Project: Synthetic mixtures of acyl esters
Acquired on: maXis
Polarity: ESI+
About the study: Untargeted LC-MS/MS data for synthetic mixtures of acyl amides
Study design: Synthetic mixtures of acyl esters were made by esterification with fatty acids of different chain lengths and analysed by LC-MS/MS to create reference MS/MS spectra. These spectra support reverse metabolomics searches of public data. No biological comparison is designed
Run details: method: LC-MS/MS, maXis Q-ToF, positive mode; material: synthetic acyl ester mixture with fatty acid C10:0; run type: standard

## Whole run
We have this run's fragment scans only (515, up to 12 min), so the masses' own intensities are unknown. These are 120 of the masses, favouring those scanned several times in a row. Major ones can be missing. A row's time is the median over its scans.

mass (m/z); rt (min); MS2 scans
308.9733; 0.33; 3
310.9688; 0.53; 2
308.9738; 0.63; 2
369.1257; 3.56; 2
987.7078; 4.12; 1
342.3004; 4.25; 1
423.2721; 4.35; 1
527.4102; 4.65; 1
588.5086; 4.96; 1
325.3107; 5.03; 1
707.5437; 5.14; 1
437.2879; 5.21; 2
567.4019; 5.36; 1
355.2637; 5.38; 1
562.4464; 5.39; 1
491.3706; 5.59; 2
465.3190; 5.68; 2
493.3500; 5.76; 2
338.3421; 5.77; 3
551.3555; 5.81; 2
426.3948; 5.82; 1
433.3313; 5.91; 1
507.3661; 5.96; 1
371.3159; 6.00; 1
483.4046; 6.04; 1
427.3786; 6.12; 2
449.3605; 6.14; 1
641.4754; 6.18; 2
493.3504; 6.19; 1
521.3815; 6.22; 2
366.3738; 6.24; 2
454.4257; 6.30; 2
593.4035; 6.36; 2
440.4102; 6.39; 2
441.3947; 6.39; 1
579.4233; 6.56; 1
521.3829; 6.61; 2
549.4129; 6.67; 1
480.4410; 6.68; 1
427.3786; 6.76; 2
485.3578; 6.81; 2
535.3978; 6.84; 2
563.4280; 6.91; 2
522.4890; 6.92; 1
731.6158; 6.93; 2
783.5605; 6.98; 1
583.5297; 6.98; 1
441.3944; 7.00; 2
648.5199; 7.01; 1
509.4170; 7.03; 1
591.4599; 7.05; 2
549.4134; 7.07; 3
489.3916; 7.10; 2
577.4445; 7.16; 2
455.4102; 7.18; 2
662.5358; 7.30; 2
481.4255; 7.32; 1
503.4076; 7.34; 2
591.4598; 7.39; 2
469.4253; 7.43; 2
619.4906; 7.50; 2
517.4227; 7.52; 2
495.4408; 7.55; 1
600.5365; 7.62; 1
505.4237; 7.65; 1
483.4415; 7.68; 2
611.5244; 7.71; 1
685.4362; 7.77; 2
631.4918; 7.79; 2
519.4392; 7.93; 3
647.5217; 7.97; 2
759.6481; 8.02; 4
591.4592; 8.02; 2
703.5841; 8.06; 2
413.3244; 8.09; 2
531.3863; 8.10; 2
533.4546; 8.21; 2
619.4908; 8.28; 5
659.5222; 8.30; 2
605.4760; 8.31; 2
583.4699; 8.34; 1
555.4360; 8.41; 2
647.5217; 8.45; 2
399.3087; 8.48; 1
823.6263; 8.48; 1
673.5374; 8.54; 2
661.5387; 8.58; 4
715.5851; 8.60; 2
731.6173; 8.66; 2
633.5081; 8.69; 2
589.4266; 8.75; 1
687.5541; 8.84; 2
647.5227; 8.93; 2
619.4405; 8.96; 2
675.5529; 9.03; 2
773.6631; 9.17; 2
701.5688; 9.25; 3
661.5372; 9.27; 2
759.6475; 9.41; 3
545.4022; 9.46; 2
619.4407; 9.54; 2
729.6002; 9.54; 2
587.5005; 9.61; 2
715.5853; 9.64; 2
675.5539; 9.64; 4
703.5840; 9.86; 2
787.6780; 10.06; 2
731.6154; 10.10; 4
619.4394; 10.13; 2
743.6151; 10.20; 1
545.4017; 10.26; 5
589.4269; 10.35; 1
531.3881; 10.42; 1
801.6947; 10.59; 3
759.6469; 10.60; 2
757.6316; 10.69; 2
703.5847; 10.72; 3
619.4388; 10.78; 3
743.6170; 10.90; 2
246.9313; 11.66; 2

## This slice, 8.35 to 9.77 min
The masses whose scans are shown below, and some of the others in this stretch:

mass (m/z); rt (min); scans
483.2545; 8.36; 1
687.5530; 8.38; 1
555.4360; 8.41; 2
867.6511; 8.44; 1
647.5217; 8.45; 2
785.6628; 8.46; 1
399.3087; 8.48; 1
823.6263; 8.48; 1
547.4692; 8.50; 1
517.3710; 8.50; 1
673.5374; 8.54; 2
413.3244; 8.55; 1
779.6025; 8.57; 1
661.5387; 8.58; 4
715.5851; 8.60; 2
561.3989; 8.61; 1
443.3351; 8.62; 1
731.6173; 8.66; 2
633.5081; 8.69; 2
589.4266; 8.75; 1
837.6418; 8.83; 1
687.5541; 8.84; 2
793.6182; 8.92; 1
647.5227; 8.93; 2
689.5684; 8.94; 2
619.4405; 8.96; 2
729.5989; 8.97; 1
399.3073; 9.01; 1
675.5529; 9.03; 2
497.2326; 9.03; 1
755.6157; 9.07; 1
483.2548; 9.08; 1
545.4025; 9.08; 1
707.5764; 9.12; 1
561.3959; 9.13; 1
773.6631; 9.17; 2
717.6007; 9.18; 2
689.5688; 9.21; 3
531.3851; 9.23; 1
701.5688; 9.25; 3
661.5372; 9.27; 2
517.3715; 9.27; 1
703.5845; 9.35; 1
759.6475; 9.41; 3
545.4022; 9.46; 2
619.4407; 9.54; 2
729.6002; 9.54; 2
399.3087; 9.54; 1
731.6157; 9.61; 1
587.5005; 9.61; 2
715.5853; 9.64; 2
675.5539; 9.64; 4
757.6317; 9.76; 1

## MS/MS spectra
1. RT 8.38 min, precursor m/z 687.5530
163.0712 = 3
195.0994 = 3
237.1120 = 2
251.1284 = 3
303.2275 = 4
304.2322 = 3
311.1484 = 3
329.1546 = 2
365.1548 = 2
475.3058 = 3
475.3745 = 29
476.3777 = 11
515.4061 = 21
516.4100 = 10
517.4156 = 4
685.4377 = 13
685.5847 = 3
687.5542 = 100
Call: Best ion formula, uncertain: C41H76NaO6+. A better scan would help confirm this. Confidence 0.70.
Peak assignments:
- 687.5542 precursor
- 515.4061 C31H56NaO4+
- 475.3745 C28H52NaO4+
- 251.1284 C14H19O4+
- 237.1120 C13H17O4+
- 195.0994 C9H16NaO3+

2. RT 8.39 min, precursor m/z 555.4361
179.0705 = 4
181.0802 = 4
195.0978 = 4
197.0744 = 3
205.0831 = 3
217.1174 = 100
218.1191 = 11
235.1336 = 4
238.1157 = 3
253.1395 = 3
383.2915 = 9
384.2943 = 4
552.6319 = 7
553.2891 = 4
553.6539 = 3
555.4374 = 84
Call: Candidate ion formulas, none certain: C31H59N2O6+ 0.08.

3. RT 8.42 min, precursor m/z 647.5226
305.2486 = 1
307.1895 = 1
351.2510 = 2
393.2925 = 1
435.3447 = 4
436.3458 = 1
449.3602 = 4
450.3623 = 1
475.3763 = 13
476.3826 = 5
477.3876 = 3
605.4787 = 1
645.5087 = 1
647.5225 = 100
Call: Best ion formula, uncertain: C38H72NaO6+.
Peak assignments:
- 647.5225 precursor
- 475.3763 C28H52NaO4+
- 449.3602 C26H50NaO4+
- 435.3447 C25H48NaO4+
- 351.2510 C19H36NaO4+
- 307.1895 C18H27O4+

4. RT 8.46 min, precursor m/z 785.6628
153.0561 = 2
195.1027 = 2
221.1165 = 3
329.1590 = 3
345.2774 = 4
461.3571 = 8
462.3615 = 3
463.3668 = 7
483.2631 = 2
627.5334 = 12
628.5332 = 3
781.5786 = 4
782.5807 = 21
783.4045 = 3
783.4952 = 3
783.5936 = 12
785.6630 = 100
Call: Best ion formula, uncertain: C50H89O6+. A better scan would help confirm this.

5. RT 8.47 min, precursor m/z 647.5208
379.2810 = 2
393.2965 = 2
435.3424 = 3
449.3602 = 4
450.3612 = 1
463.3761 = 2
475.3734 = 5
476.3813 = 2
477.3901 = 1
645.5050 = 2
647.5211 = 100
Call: Composition C38H72NaO6+; not identified further.

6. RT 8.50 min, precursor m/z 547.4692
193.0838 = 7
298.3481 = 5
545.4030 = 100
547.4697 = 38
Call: Best ion formula, uncertain: C33H64NaO4+. This ion alone may not settle the call. Much of the strong signal is not assigned to this ion.

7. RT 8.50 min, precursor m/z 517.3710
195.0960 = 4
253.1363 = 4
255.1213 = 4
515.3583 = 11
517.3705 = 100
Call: Reads as siloxane background ion. A better scan would help confirm this. Confidence 0.93.

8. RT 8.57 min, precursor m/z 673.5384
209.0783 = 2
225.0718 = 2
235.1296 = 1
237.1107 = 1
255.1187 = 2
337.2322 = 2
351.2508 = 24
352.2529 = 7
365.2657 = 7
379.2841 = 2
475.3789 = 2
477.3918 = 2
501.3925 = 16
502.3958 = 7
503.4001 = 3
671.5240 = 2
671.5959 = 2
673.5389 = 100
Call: Best ion formula, uncertain: C42H73O6+. A better scan would help confirm this.

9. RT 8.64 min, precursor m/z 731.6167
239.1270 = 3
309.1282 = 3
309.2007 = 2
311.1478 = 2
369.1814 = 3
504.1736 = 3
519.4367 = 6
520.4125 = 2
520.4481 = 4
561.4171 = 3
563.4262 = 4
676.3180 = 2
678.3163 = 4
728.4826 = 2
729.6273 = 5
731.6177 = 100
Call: Best ion formula, uncertain: C44H84NaO6+. A better scan would help confirm this.

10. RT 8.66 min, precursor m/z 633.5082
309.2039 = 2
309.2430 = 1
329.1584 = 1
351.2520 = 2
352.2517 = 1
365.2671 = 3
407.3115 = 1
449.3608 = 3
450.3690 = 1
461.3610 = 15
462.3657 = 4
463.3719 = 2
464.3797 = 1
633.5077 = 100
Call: Best ion formula, uncertain: C37H70NaO6+. A better scan would help confirm this. Confidence 0.69.
Peak assignments:
- 633.5077 precursor
- 461.3610 C27H50NaO4+
- 407.3115 C23H44NaO4+
- 351.2520 C21H35O4+
- 309.2430 C19H33O3+
- 309.2039 C16H30NaO4+

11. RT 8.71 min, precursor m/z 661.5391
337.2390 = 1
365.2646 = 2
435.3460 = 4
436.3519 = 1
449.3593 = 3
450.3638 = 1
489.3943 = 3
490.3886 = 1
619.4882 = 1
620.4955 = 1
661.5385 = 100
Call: Likely formula C39H74O6 ([M+Na]+, ion C39H74NaO6+). A better scan would help confirm this. Confidence 0.74.
Peak assignments:
- 661.5385 precursor
- 619.4882 C36H68NaO6+ (C3H6 lost)
- 449.3593 C26H50NaO4+
- 435.3460 C27H47O4+
- 365.2646 C20H38NaO4+

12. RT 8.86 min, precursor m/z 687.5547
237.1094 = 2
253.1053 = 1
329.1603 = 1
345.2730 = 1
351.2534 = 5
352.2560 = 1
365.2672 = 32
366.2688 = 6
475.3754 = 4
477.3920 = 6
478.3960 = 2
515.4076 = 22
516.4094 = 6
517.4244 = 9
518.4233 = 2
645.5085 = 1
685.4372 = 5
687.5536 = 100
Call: Best ion formula, uncertain: C41H76NaO6+.
Peak assignments:
- 687.5536 precursor
- 515.4076 C31H56NaO4+
- 475.3754 C28H52NaO4+
- 351.2534 C21H35O4+
- 237.1094 C11H18NaO4+

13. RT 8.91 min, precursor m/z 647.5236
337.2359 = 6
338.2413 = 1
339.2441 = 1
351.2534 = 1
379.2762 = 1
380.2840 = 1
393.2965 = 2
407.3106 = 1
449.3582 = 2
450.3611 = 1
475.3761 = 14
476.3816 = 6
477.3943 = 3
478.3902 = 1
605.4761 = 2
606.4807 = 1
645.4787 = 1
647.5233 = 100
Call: Best ion formula, uncertain: C38H72NaO6+.
Peak assignments:
- 647.5233 precursor
- 605.4761 C35H66NaO6+ (C3H6 lost)
- 477.3943 C30H53O4+
- 475.3761 C28H52NaO4+
- 449.3582 C26H50NaO4+
- 393.2965 C22H42NaO4+
- 351.2534 C21H35O4+

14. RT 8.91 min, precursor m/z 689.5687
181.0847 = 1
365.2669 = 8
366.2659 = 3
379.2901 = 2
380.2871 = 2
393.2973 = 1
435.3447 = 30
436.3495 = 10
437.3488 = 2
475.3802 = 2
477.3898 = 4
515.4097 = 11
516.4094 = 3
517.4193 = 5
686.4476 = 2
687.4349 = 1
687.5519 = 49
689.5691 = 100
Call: Best ion formula, uncertain: C41H78NaO6+. A better scan would help confirm this.

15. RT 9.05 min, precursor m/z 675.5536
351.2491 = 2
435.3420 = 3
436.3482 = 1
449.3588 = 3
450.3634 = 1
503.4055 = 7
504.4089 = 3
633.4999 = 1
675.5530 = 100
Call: Best ion formula, uncertain: C40H76NaO6+. Confidence 0.70.
Peak assignments:
- 675.5530 precursor
- 503.4055 C30H56NaO4+
- 449.3588 C26H50NaO4+
- 351.2491 C19H36NaO4+

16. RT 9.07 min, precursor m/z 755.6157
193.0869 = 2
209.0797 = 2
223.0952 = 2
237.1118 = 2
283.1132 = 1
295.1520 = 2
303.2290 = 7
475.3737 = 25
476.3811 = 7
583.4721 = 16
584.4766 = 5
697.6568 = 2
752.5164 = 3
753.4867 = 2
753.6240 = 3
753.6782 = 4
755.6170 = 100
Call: Best ion formula, uncertain: C48H83O6+. A better scan would help confirm this.

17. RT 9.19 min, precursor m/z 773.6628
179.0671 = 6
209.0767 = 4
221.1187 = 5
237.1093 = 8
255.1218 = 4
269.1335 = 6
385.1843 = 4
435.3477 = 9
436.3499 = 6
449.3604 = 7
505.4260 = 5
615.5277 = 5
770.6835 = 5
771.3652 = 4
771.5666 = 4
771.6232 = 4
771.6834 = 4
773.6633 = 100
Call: Best ion formula, uncertain: C47H90NaO6+. A better scan would help confirm this.

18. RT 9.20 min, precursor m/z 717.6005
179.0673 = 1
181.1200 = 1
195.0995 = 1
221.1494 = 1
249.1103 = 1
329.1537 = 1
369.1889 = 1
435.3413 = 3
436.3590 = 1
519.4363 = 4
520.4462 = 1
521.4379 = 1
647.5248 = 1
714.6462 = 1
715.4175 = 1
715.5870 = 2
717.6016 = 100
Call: Best ion formula, uncertain: C43H82NaO6+.

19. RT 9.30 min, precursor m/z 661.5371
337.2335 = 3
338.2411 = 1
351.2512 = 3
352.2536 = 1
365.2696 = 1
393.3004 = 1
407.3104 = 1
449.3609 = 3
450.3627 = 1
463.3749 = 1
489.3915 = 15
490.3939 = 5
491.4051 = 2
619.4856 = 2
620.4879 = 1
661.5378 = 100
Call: Best ion formula, uncertain: C39H74NaO6+. Confidence 0.51.
Peak assignments:
- 661.5378 precursor
- 491.4051 C29H56NaO4+
- 489.3915 C29H54NaO4+
- 463.3749 C27H52NaO4+
- 393.3004 C24H41O4+
- 365.2696 C22H37O4+
- 351.2512 C19H36NaO4+
- 337.2335 C18H34NaO4+

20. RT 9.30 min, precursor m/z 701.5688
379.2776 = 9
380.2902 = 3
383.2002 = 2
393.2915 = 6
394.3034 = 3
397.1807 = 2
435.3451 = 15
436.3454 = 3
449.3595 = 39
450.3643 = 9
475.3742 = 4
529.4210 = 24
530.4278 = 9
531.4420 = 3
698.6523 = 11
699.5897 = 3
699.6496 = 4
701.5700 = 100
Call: Best ion formula, uncertain: C42H78NaO6+.
Peak assignments:
- 701.5700 precursor
- 531.4420 C34H59O4+
- 529.4210 C32H58NaO4+
- 475.3742 C28H52NaO4+
- 449.3595 C26H50NaO4+

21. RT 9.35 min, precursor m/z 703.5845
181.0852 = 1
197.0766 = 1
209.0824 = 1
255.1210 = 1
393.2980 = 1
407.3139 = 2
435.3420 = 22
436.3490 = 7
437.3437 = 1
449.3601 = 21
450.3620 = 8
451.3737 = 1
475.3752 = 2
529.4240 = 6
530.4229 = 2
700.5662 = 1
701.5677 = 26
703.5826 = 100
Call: Best ion formula, uncertain: C42H80NaO6+. A better scan would help confirm this.

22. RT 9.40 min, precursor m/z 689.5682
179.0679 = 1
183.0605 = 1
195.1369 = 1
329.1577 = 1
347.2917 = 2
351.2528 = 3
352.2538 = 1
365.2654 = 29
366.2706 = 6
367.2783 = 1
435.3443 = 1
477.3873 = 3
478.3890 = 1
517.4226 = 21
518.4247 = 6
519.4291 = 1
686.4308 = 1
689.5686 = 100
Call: Best ion formula, uncertain: C41H78NaO6+.
Peak assignments:
- 689.5686 precursor
- 517.4226 C31H58NaO4+
- 365.2654 C20H38NaO4+
- 351.2528 C21H35O4+
- 347.2917 C21H40NaO2+

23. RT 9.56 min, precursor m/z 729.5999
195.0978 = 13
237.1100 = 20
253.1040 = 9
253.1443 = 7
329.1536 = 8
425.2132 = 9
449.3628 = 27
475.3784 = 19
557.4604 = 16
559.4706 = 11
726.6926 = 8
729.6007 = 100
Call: Best ion formula, uncertain: C44H82NaO6+. A better scan would help confirm this. Confidence 0.71.
Peak assignments:
- 729.6007 precursor
- 475.3784 C30H51O4+
- 449.3628 C28H49O4+
- 253.1040 C11H18NaO5+
- 237.1100 C11H18NaO4+

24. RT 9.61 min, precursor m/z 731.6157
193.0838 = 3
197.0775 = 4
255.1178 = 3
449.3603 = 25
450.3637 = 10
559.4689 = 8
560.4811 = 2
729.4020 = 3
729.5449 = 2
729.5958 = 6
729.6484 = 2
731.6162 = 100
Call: Best ion formula, uncertain: C44H84NaO6+.
Peak assignments:
- 731.6162 precursor
- 559.4689 C34H64NaO4+
- 449.3603 C26H50NaO4+
- 197.0775 C8H14NaO4+
- 193.0838 C9H14NaO3+

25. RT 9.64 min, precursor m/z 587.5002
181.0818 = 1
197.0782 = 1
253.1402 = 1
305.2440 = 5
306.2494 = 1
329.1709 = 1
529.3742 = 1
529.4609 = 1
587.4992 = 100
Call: Best ion formula, uncertain: C36H68NaO4+. A better scan would help confirm this. Confidence 0.80.
Peak assignments:
- 587.4992 precursor
- 305.2440 C18H34NaO2+
- 253.1402 C12H22NaO4+
- 197.0782 C8H14NaO4+

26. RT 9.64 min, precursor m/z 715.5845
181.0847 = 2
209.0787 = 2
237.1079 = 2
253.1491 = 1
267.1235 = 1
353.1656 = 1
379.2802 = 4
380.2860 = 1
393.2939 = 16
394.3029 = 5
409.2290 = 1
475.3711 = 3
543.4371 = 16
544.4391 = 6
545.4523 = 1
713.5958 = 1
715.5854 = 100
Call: Best ion formula, uncertain: C43H80NaO6+. A better scan would help confirm this.

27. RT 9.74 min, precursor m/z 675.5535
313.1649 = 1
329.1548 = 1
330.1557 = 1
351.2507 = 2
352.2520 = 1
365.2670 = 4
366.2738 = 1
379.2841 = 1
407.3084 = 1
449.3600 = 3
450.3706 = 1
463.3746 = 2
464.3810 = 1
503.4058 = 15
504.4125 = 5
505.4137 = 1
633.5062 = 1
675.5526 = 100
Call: Likely formula C40H76O6 ([M+Na]+, ion C40H76NaO6+). Confidence 0.85.
Peak assignments:
- 675.5526 precursor
- 503.4058 C30H56NaO4+
- 463.3746 C27H52NaO4+
- 449.3600 C26H50NaO4+
- 379.2841 C23H39O4+
- 351.2507 C19H36NaO4+

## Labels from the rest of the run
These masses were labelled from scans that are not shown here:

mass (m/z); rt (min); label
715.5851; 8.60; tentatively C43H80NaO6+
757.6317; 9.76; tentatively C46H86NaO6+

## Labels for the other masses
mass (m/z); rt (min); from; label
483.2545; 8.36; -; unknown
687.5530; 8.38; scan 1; tentatively C41H76NaO6+
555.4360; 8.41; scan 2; unknown
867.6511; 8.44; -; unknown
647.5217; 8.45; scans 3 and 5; tentatively C38H72NaO6+
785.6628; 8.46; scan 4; tentatively C50H89O6+
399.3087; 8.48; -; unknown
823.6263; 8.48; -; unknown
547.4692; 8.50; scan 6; tentatively C33H64NaO4+ (the spectrum may be mixed)
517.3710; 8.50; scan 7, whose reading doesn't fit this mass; unknown
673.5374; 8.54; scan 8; tentatively C42H73O6+
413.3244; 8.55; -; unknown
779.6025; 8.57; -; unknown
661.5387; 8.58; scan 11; probably C39H74O6 [M+Na]+
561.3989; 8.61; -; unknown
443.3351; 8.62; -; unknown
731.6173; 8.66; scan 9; tentatively C44H84NaO6+
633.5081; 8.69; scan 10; tentatively C37H70NaO6+
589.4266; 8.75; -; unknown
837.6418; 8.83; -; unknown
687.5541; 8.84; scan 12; tentatively C41H76NaO6+
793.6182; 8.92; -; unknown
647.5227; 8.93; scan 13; tentatively C38H72NaO6+
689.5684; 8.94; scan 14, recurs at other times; tentatively C41H78NaO6+ (perhaps background, or a peak's tail)
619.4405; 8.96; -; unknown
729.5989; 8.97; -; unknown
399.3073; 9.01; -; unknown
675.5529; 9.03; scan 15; tentatively C40H76NaO6+
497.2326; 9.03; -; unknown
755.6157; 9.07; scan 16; tentatively C48H83O6+
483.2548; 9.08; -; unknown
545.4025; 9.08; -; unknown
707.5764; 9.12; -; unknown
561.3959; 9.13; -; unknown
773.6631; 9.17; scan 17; tentatively C47H90NaO6+
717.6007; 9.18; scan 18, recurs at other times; tentatively C43H82NaO6+ (perhaps background, or a peak's tail)
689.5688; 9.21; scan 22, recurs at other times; tentatively C41H78NaO6+ (perhaps background, or a peak's tail)
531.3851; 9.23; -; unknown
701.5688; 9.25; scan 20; tentatively C42H78NaO6+
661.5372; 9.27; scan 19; tentatively C39H74NaO6+
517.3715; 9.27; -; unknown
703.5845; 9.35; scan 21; tentatively C42H80NaO6+
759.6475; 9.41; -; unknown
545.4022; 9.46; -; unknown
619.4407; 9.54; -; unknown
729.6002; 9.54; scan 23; tentatively C44H82NaO6+
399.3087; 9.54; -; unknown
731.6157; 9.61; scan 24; tentatively C44H84NaO6+
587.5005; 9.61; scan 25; tentatively C36H68NaO4+
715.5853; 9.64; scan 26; tentatively C43H80NaO6+
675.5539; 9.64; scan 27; probably C40H76O6 [M+Na]+